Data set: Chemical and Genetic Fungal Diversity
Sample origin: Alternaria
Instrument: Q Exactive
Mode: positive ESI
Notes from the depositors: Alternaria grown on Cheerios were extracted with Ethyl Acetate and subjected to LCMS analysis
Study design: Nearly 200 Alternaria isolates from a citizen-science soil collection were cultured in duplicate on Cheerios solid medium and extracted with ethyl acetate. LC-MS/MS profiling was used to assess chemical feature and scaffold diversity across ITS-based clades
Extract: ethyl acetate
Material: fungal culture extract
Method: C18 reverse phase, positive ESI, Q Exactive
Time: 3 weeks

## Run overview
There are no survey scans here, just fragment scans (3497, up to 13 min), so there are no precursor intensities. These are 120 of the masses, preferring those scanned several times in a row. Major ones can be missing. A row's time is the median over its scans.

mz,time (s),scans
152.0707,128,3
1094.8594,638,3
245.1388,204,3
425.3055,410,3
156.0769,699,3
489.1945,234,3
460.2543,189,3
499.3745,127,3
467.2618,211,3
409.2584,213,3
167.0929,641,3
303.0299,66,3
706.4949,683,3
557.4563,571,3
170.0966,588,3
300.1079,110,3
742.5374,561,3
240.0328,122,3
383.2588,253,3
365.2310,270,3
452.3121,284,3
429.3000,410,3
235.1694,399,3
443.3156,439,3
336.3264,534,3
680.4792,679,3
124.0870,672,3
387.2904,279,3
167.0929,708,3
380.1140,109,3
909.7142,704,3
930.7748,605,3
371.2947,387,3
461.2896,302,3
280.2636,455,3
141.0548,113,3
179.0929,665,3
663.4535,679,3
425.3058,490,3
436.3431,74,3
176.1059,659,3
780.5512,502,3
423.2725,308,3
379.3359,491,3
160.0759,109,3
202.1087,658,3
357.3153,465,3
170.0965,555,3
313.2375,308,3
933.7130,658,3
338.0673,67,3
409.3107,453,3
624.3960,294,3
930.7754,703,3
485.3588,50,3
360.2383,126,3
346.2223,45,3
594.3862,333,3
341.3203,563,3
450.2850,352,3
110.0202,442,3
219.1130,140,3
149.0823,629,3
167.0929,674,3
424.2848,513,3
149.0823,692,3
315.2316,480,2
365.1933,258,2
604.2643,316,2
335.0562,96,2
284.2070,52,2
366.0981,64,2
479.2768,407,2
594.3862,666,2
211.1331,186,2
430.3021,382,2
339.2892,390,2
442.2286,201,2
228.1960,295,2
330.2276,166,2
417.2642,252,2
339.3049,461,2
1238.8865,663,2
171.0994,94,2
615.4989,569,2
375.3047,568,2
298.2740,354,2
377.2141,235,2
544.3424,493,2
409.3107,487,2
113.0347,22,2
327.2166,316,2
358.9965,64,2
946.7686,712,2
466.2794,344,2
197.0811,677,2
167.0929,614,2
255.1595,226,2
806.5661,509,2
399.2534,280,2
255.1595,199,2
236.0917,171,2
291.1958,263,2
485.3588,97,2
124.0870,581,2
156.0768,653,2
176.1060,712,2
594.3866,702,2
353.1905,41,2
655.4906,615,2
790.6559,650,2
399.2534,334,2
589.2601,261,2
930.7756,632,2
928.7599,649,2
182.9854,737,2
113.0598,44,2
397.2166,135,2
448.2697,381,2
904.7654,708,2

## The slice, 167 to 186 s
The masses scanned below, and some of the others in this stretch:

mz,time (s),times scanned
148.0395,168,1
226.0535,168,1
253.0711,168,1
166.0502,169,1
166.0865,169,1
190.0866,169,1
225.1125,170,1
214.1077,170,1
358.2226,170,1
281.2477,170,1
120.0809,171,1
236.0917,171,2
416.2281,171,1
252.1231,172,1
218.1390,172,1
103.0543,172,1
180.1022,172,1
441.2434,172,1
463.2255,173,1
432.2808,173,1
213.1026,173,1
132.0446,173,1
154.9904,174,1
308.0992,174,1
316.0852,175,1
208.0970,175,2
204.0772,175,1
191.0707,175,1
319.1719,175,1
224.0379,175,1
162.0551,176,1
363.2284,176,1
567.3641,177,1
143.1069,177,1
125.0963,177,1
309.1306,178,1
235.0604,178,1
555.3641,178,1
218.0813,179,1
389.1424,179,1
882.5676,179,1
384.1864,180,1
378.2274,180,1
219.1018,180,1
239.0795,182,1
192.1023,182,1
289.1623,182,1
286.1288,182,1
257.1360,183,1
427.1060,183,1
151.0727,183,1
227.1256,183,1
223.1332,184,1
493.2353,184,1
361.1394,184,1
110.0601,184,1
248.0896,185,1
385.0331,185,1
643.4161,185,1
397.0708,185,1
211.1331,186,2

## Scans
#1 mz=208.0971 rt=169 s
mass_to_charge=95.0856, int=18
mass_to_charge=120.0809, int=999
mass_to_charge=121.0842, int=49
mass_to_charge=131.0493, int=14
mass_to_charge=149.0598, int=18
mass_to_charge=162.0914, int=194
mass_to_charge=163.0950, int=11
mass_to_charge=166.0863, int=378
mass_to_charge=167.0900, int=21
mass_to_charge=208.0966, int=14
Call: C11H13NO3, seen as [M+H]+. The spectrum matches N-acetylphenylalanine, CC(=O)NC(Cc1ccccc1)C(=O)O (MSI level 2).
Fragment ions:
  m/z 120.0809 C8H10N+ phenylalanine immonium
  m/z 131.0493 C9H7O+
  m/z 149.0598 C9H9O2+
  m/z 162.0914 C10H12NO+
  m/z 166.0863 C9H12NO2+
  m/z 208.0966 C11H14NO3+ precursor

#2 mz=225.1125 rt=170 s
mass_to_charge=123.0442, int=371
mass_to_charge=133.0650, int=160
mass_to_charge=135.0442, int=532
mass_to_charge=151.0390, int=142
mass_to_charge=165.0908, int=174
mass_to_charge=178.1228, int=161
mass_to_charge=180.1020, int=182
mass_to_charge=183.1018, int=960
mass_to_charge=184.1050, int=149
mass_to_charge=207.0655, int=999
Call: Likely formula C12H16O4 ([M+H]+, ion C12H17O4+).
Fragment ions:
  m/z 123.0442 C7H7O2+
  m/z 133.0650 C9H9O+
  m/z 135.0442 C8H7O2+
  m/z 151.0390 C8H7O3+
  m/z 165.0908 C10H13O2+
  m/z 183.1018 C10H15O3+

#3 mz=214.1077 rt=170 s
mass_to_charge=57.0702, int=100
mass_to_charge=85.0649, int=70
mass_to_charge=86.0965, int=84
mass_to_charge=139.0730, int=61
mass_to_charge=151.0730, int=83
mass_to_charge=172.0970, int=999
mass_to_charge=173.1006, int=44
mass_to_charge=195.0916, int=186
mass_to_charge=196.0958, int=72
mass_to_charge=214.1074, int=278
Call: Likely formula C10H15NO4 ([M+H]+, ion C10H16NO4+).
Fragment ions:
  m/z 57.0702 C4H9+
  m/z 85.0649 C5H9O+
  m/z 86.0965 C5H12N+
  m/z 172.0970 C8H14NO3+
  m/z 214.1074 C10H16NO4+ precursor

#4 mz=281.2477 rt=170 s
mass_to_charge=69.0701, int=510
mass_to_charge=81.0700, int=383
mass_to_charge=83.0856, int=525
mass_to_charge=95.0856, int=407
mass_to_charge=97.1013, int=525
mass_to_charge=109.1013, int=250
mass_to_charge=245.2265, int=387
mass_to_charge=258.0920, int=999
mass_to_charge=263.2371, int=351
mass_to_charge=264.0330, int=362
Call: The ion is C18H33O2+.
Fragment ions:
  m/z 69.0701 C5H9+
  m/z 81.0700 C6H9+
  m/z 83.0856 C6H11+
  m/z 95.0856 C7H11+
  m/z 97.1013 C7H13+
  m/z 109.1013 C8H13+
  m/z 245.2265 C18H29+
  m/z 263.2371 C18H31O+

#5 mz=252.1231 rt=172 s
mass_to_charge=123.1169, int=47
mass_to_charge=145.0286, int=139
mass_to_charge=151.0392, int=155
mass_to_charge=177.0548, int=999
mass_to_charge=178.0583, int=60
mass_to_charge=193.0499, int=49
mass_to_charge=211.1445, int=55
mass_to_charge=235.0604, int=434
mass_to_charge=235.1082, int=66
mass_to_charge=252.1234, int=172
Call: The ion is C13H18NO4+.
Fragment ions:
  m/z 151.0392 C8H7O3+
  m/z 177.0548 C10H9O3+
  m/z 193.0499 C10H9O4+
  m/z 252.1234 C13H18NO4+ precursor

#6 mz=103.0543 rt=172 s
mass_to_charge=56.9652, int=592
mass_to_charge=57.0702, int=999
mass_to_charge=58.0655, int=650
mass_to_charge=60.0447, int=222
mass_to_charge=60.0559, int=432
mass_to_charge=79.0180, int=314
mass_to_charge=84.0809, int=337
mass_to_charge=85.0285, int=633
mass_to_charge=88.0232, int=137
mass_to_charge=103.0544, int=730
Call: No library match. Formula: undetermined.

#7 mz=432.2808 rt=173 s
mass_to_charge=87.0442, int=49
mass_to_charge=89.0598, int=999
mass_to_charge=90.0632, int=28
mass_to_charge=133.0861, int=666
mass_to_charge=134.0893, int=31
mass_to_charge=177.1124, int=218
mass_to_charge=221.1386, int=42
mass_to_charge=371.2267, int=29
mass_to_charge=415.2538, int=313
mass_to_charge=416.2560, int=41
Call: [M+NH4]+ of C18H38O10, probably Nonaethylene glycol, OCCOCCOCCOCCOCCOCCOCCOCCOCCO. Likely class: Organooxygen compounds.
Possible structures for C18H38O10 [M+NH4]+ (probability):
  88% Nonaethylene glycol, OCCOCCOCCOCCOCCOCCOCCOCCOCCO
  12% none of these
Fragment ions:
  m/z 87.0442 C4H7O2+
  m/z 89.0598 C4H9O2+
  m/z 177.1124 C8H17O4+
  m/z 221.1386 C10H21O5+
  m/z 415.2538 C18H39O10+

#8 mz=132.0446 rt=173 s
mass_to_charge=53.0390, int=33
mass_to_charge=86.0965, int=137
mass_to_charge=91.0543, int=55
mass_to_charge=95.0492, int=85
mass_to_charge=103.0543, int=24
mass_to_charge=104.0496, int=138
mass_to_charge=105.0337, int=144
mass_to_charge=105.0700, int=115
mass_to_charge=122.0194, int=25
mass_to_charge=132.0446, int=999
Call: The ion is C8H6NO+. This ion alone may not settle the call.

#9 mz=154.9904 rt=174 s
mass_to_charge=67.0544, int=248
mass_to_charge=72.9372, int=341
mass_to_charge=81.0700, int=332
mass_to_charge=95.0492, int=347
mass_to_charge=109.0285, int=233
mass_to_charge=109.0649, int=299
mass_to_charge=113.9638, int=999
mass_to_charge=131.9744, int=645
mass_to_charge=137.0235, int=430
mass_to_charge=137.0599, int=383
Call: Probably not a sample metabolite as such: iron adduct ion, FeC4H7N2O+.

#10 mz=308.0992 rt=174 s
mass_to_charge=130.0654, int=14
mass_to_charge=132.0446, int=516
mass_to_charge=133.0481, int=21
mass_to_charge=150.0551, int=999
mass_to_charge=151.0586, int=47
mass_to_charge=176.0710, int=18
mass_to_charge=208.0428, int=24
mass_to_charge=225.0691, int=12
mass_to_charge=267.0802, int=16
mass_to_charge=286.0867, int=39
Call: Best ion formula, uncertain: C12H14N5O5+.
Fragment ions:
  m/z 132.0446 C8H6NO+
  m/z 150.0551 C8H8NO2+

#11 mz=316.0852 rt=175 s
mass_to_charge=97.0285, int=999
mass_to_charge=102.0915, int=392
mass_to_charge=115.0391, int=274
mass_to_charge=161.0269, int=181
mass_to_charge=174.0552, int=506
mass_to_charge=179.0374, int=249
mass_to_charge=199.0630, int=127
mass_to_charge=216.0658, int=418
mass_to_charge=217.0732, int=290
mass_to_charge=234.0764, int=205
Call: Likely formula C13H17NO6S ([M+H]+, ion C13H18NO6S+). A better scan would help confirm this.
Fragment ions:
  m/z 97.0285 C5H5O2+
  m/z 102.0915 C5H12NO+
  m/z 115.0391 C5H7O3+
  m/z 161.0269 C6H9O3S+
  m/z 174.0552 C10H8NO2+
  m/z 179.0374 C6H11O4S+
  m/z 216.0658 C12H10NO3+
  m/z 217.0732 C12H11NO3+•
  m/z 234.0764 C12H12NO4+

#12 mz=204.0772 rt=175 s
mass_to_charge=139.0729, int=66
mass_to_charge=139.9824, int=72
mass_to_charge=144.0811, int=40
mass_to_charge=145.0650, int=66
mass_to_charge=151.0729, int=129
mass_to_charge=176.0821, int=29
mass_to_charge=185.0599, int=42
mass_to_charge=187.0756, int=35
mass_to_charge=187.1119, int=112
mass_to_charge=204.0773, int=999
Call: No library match. Formula: undetermined. Mass differences fit CO to 176.0821.

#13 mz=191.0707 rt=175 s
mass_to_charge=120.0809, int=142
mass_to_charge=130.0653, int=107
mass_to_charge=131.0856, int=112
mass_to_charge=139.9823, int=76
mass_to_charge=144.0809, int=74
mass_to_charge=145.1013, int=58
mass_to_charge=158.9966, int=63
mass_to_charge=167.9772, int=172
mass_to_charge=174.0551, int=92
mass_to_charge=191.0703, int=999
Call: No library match. Formula: undetermined. Small ions: 131.0856 C10H11+, 130.0653 C9H8N+. Possible markers: 130.0653 (indole methylene).

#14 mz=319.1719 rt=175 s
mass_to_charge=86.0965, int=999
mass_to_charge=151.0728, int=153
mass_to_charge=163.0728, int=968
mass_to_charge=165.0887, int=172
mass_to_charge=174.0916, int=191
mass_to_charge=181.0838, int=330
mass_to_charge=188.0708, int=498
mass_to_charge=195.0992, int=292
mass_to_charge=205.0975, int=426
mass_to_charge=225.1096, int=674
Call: Best ion formula, uncertain: C11H23N6O5+. This ion alone may not settle the call.
Fragment ions:
  m/z 86.0965 C5H12N+
  m/z 163.0728 C6H7N6+
  m/z 165.0887 C6H9N6+
  m/z 181.0838 C8H11N3O2+•
  m/z 225.1096 C8H13N6O2+

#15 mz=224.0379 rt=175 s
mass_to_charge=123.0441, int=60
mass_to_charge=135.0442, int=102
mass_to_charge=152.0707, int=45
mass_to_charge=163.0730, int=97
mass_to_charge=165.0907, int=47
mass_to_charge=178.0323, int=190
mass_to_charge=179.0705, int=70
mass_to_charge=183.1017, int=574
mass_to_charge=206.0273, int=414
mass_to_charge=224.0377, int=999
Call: Best ion formula, uncertain: C10H10NO3S+.
Fragment ions:
  m/z 123.0441 C7H7O2+
  m/z 135.0442 C8H7O2+
  m/z 152.0707 C8H10NO2+
  m/z 178.0323 C9H8NOS+
  m/z 206.0273 C10H8NO2S+
  m/z 224.0377 C10H10NO3S+ precursor

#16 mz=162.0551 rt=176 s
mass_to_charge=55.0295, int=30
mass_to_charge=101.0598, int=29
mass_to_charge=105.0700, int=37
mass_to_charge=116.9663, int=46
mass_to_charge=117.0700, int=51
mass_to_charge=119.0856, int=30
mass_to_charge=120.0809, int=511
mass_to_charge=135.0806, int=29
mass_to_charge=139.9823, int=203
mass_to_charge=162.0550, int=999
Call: Best ion formula, uncertain: C9H8NO2+. A better scan would help confirm this.

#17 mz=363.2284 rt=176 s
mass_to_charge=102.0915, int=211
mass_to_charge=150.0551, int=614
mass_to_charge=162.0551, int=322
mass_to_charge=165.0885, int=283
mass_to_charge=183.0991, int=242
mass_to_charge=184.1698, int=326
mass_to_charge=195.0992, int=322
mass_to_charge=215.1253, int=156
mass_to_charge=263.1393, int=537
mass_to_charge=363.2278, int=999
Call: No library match. Formula: undetermined. Small ions: 102.0915 C5H12NO+.

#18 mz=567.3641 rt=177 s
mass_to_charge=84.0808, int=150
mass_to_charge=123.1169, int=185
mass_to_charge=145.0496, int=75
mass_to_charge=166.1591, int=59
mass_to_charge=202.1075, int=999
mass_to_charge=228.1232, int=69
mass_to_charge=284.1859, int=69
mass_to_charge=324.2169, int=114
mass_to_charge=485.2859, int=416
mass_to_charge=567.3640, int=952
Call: Likely formula C30H50N2O8 ([M+H]+, ion C30H51N2O8+).
Fragment ions:
  m/z 84.0808 C5H10N+
  m/z 145.0496 C6H9O4+
  m/z 166.1591 C11H20N+
  m/z 202.1075 C9H16NO4+
  m/z 228.1232 C11H18NO4+
  m/z 284.1859 C15H26NO4+
  m/z 324.2169 C18H30NO4+
  m/z 485.2859 C24H41N2O8+
  m/z 567.3640 C30H51N2O8+ precursor

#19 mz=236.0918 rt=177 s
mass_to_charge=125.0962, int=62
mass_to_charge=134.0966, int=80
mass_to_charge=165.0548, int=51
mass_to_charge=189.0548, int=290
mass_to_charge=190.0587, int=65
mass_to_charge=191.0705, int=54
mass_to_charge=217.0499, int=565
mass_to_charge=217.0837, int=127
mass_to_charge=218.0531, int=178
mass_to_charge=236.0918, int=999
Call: The ion is C12H14NO4+. A better scan would help confirm this.

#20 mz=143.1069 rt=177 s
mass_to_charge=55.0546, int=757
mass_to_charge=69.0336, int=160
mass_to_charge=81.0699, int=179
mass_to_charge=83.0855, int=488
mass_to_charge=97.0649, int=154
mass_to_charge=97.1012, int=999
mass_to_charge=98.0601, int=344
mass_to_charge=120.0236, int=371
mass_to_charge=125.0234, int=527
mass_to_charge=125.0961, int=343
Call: Likely formula C8H14O2 ([M+H]+, ion C8H15O2+).
Possible structures for C8H14O2 [M+H]+ (probability):
  7% gamma-Octanolactone, CCCCC1CCC(=O)O1
  6% CCCC1CCCC(=O)O1
  4% 6-ethyl-4-methyloxan-2-one, CCC1CC(C)CC(=O)O1
  3% 5-butan-2-yloxolan-2-one, CCC(C)C1CCC(=O)O1
  80% none of these
Fragment ions:
  m/z 55.0546 C4H7+
  m/z 69.0336 C4H5O+
  m/z 81.0699 C6H9+
  m/z 83.0855 C6H11+
  m/z 97.0649 C6H9O+
  m/z 97.1012 C7H13+
  m/z 125.0961 C8H13O+

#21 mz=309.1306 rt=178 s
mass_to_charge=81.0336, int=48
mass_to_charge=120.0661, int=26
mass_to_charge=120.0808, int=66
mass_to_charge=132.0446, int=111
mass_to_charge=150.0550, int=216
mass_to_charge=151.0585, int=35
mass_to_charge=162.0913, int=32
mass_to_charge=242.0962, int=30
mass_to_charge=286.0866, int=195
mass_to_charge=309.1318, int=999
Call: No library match. Formula: undetermined. Small ions: 120.0808 C8H10N+, 120.0661 C4H10NO3+, 81.0336 C5H5O+. Possible markers: 120.0808 (phenylalanine immonium).

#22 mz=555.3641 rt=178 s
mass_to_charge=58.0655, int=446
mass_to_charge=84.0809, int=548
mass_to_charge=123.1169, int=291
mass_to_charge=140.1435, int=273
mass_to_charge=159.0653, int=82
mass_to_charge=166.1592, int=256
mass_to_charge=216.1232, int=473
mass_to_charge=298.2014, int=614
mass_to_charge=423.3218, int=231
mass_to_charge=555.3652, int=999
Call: Likely formula C29H50N2O8 ([M+H]+, ion C29H51N2O8+).
Fragment ions:
  m/z 58.0655 C3H8N+
  m/z 84.0809 C5H10N+
  m/z 140.1435 C9H18N+
  m/z 159.0653 C7H11O4+
  m/z 166.1592 C11H20N+
  m/z 216.1232 C10H18NO4+
  m/z 298.2014 C16H28NO4+
  m/z 423.3218 C24H43N2O4+
  m/z 555.3652 C29H51N2O8+ precursor

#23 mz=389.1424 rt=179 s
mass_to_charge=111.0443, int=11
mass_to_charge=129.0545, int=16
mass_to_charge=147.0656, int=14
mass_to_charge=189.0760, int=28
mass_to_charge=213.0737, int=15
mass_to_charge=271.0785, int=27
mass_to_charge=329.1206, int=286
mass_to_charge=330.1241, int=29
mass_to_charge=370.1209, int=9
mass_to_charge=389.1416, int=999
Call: Likely formula C15H26O10 ([M+Na]+, ion C15H26NaO10+). Likely class: Glycerolipids.
Possible structures for C15H26O10 [M+Na]+ (probability):
  19% CC(=O)OCC(O)COCC(COCC(O)COC(C)=O)OC(C)=O
  13% CC(=O)OCC(COCC(COCC(O)CO)OC(C)=O)OC(C)=O (in silico)
  6% CC(=O)OCC(CO)OCC(CO)OCC(COC(C)=O)OC(C)=O
  62% none of these
Fragment ions:
  m/z 129.0545 C6H9O3+
  m/z 147.0656 C6H11O4+
  m/z 189.0760 C8H13O5+
  m/z 213.0737 C8H14NaO5+
  m/z 271.0785 C10H16NaO7+
  m/z 329.1206 C13H22NaO8+
  m/z 389.1416 C15H26NaO10+ precursor

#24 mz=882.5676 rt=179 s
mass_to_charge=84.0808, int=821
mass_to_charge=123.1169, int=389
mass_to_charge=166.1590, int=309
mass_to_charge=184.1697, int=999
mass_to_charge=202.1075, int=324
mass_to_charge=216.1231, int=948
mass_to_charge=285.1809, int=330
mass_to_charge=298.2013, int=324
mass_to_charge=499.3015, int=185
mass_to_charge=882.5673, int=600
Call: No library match. Formula: undetermined. Small ions: 166.1590 C11H20N+, 84.0808 C5H10N+. Possible markers: 84.0808 (lysine or pipecolate immonium).

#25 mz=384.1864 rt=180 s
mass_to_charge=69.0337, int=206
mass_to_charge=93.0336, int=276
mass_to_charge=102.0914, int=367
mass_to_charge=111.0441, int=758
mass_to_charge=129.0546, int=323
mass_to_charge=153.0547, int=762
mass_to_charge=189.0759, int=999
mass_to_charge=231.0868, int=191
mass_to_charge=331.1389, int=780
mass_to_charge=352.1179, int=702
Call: Appears at about the same time as scan 23, and together they fit one molecule, C15H26O10, as [M+Na]+ there and [M+NH4]+ here. That would make the ion C15H30NO10+.
Fragment ions:
  m/z 69.0337 C4H5O+
  m/z 93.0336 C6H5O+
  m/z 111.0441 C6H7O2+
  m/z 129.0546 C6H9O3+
  m/z 153.0547 C8H9O3+
  m/z 189.0759 C8H13O5+
  m/z 331.1389 C15H23O8+

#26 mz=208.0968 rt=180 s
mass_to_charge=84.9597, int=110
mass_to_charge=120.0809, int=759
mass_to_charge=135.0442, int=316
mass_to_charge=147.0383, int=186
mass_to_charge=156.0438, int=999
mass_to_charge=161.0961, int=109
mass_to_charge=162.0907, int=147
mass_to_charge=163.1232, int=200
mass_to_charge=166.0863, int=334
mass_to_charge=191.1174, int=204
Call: [M+H]+ of C11H13NO3; a weak lead is N-acetylphenylalanine, CC(=O)NC(Cc1ccccc1)C(=O)O or something close to it.
Possible structures for C11H13NO3 [M+H]+ (probability):
  25% N-acetylphenylalanine, CC(=O)NC(Cc1ccccc1)C(=O)O
  75% none of these
Fragment ions:
  m/z 120.0809 C8H10N+
  m/z 135.0442 C8H7O2+
  m/z 156.0438 C10H6NO+
  m/z 162.0907 C10H12NO+
  m/z 166.0863 C9H12NO2+

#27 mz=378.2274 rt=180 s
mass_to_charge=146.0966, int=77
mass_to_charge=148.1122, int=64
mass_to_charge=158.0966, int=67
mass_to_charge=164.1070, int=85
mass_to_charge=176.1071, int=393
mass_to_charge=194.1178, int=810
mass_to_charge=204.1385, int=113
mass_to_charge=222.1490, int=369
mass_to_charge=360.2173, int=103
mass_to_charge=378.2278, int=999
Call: Likely formula C21H31NO5 ([M+H]+, ion C21H32NO5+).
Fragment ions:
  m/z 146.0966 C10H12N+
  m/z 148.1122 C10H14N+
  m/z 158.0966 C11H12N+
  m/z 164.1070 C10H14NO+
  m/z 176.1071 C11H14NO+
  m/z 194.1178 C11H16NO2+
  m/z 204.1385 C13H18NO+
  m/z 222.1490 C13H20NO2+
  m/z 360.2173 C21H30NO4+
  m/z 378.2278 C21H32NO5+ precursor

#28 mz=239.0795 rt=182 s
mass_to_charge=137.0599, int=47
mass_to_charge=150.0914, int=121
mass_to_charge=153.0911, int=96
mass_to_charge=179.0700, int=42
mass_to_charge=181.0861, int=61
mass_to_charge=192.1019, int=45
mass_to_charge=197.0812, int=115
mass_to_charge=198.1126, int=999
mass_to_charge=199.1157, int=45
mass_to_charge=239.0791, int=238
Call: Best ion formula, uncertain: C12H12N2NaO2+. This ion alone may not settle the call. Much of the strong signal is not assigned to this ion.

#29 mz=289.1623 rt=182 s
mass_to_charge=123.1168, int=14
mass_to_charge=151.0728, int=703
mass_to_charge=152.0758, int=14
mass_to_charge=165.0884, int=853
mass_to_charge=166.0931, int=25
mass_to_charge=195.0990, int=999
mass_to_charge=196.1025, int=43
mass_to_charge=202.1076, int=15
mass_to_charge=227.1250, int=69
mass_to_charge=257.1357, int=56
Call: Tentatively COCN(CO)c1nc(N)nc(N(COC)COC)n1 (C10H20N6O4, [M+H]+). Likely class: Organooxygen compounds.
Possible structures for C10H20N6O4 [M+H]+ (probability):
  50% COCN(CO)c1nc(N)nc(N(COC)COC)n1
  13% COCNc1nc(NCOC)nc(N(CO)COC)n1
  37% none of these
Fragment ions:
  m/z 195.0990 C7H11N6O+
  m/z 227.1250 C8H15N6O2+
  m/z 257.1357 C9H17N6O3+

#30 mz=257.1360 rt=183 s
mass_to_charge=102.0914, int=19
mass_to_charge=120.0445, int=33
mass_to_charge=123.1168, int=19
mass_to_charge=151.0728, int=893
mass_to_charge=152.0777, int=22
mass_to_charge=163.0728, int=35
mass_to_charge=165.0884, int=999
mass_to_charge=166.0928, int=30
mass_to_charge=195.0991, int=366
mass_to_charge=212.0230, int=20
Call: Best ion formula, uncertain: C9H17N6O3+.
Possible structures for C9H16N6O3 [M+H]+ (probability):
  11% COCNc1nc(NCC=O)nc(NCOC)n1
  5% N-[4,6-bis(methoxymethylamino)-1,3,5-triazin-2-yl]acetamide, COCNc1nc(NCOC)nc(NC(C)=O)n1
  84% none of these
Fragment ions:
  m/z 165.0884 C6H9N6+
  m/z 195.0991 C7H11N6O+

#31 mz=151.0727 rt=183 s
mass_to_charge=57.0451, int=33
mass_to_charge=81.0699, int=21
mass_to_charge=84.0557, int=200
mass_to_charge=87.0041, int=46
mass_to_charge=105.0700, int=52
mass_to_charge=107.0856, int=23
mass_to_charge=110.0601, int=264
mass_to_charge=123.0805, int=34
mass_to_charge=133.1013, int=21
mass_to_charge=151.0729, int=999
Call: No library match. Formula: undetermined. Small ions: 110.0601 C6H8NO+, 84.0557 C3H6N3+, 81.0699 C6H9+, 57.0451 C2H5N2+.

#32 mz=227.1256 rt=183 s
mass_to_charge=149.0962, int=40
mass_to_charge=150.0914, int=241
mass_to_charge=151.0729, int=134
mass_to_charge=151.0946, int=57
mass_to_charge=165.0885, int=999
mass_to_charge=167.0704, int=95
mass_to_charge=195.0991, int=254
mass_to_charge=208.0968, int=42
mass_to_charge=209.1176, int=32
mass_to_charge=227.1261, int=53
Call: Best ion formula, uncertain: C10H20NaO4+. This ion alone may not settle the call.
Fragment ions:
  m/z 151.0729 C7H12NaO2+
  m/z 165.0885 C8H14NaO2+
  m/z 195.0991 C9H16NaO3+
  m/z 227.1261 C10H20NaO4+ precursor

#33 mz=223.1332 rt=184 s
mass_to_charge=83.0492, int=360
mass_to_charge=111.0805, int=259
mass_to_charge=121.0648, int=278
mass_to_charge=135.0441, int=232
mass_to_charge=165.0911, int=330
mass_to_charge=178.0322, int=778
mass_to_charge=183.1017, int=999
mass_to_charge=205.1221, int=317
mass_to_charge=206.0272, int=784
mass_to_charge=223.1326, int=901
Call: Likely formula C13H18O3 ([M+H]+, ion C13H19O3+).
Fragment ions:
  m/z 83.0492 C5H7O+
  m/z 111.0805 C7H11O+
  m/z 121.0648 C8H9O+
  m/z 135.0441 C8H7O2+
  m/z 165.0911 C10H13O2+
  m/z 183.1017 C10H15O3+
  m/z 205.1221 C13H17O2+
  m/z 223.1326 C13H19O3+ precursor

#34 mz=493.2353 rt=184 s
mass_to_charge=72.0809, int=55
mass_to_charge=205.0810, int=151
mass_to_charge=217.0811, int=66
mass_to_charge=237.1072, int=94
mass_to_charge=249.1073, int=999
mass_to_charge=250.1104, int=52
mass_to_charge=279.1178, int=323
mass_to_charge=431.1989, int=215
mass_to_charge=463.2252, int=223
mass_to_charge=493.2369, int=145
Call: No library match. Formula: undetermined. Mass differences fit CH2O to 463.2252. Small ions: 72.0809 C4H10N+.

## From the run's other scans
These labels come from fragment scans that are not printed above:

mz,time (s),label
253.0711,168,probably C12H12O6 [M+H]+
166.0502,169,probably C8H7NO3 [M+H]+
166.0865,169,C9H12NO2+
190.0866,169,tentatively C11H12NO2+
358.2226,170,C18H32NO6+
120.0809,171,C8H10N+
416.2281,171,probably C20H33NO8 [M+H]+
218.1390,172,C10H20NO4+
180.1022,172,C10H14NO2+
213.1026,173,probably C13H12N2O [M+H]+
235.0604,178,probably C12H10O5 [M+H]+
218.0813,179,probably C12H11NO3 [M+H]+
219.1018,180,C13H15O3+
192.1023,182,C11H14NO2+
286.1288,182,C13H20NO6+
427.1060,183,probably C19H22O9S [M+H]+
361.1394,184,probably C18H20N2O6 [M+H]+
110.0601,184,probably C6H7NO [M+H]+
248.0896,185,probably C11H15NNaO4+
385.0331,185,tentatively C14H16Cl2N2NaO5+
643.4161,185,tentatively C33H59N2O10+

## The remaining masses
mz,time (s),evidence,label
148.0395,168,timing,probably [M+H-H2O]+ of the molecule that gives 166.0502 (C8H7NO3)
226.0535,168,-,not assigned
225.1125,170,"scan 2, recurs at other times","probably C12H16O4 [M+H]+ (perhaps background, or a peak's tail)"
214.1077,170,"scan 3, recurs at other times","probably C10H15NO4 [M+H]+ (perhaps background, or a peak's tail)"
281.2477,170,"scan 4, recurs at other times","C18H33O2+ (perhaps background, or a peak's tail)"
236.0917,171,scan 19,probably C12H14NO4+
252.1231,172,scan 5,C13H18NO4+
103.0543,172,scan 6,not assigned
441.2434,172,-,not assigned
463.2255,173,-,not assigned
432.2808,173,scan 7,"likely Nonaethylene glycol, C18H38O10 [M+NH4]+, usually a lab contaminant"
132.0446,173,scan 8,probably C8H6NO+
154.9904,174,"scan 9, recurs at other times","probably an iron adduct ion (perhaps background, or a peak's tail)"
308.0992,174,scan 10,tentatively C12H14N5O5+
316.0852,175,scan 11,probably C13H17NO6S [M+H]+
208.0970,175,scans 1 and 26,"putatively N-acetylphenylalanine, C11H13NO3 [M+H]+"
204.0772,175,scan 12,not assigned
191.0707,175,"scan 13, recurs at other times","not assigned (perhaps background, or a peak's tail)"
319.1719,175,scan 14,tentatively C11H23N6O5+
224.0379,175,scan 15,tentatively C10H10NO3S+
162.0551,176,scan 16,tentatively C9H8NO2+
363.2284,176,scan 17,not assigned
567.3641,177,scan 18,probably C30H50N2O8 [M+H]+
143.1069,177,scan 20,probably C8H14O2 [M+H]+
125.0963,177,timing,probably [M+H-H2O]+ of the molecule that gives 143.1069 (C8H14O2)
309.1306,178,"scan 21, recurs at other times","not assigned (perhaps background, or a peak's tail)"
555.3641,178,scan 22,probably C29H50N2O8 [M+H]+
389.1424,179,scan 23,probably C15H26O10 [M+Na]+
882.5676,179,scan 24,not assigned
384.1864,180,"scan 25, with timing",probably [M+NH4]+ of the molecule that gives 389.1424 (C15H26O10)
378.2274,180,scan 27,probably C21H31NO5 [M+H]+
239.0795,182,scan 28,tentatively C12H12N2NaO2+ (the spectrum may be mixed)
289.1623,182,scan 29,"tentatively COCN(CO)c1nc(N)nc(N(COC)COC)n1, C10H20N6O4 [M+H]+, usually a lab contaminant"
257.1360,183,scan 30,tentatively C9H17N6O3+
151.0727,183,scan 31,not assigned
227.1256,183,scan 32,tentatively C10H20NaO4+
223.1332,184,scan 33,probably C13H18O3 [M+H]+
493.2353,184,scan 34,not assigned
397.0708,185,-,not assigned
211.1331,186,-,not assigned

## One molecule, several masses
- At 169 s, 2 masses probably come from one molecule, C8H7NO3: 166.0502 [M+H]+ and 148.0395 [M+H-H2O]+.
- At 177 s, 2 masses probably come from one molecule, C8H14O2: 143.1069 [M+H]+ and 125.0963 [M+H-H2O]+.
- At 179 s, 2 masses probably come from one molecule, C15H26O10: 389.1424 [M+Na]+ and 384.1864 [M+NH4]+.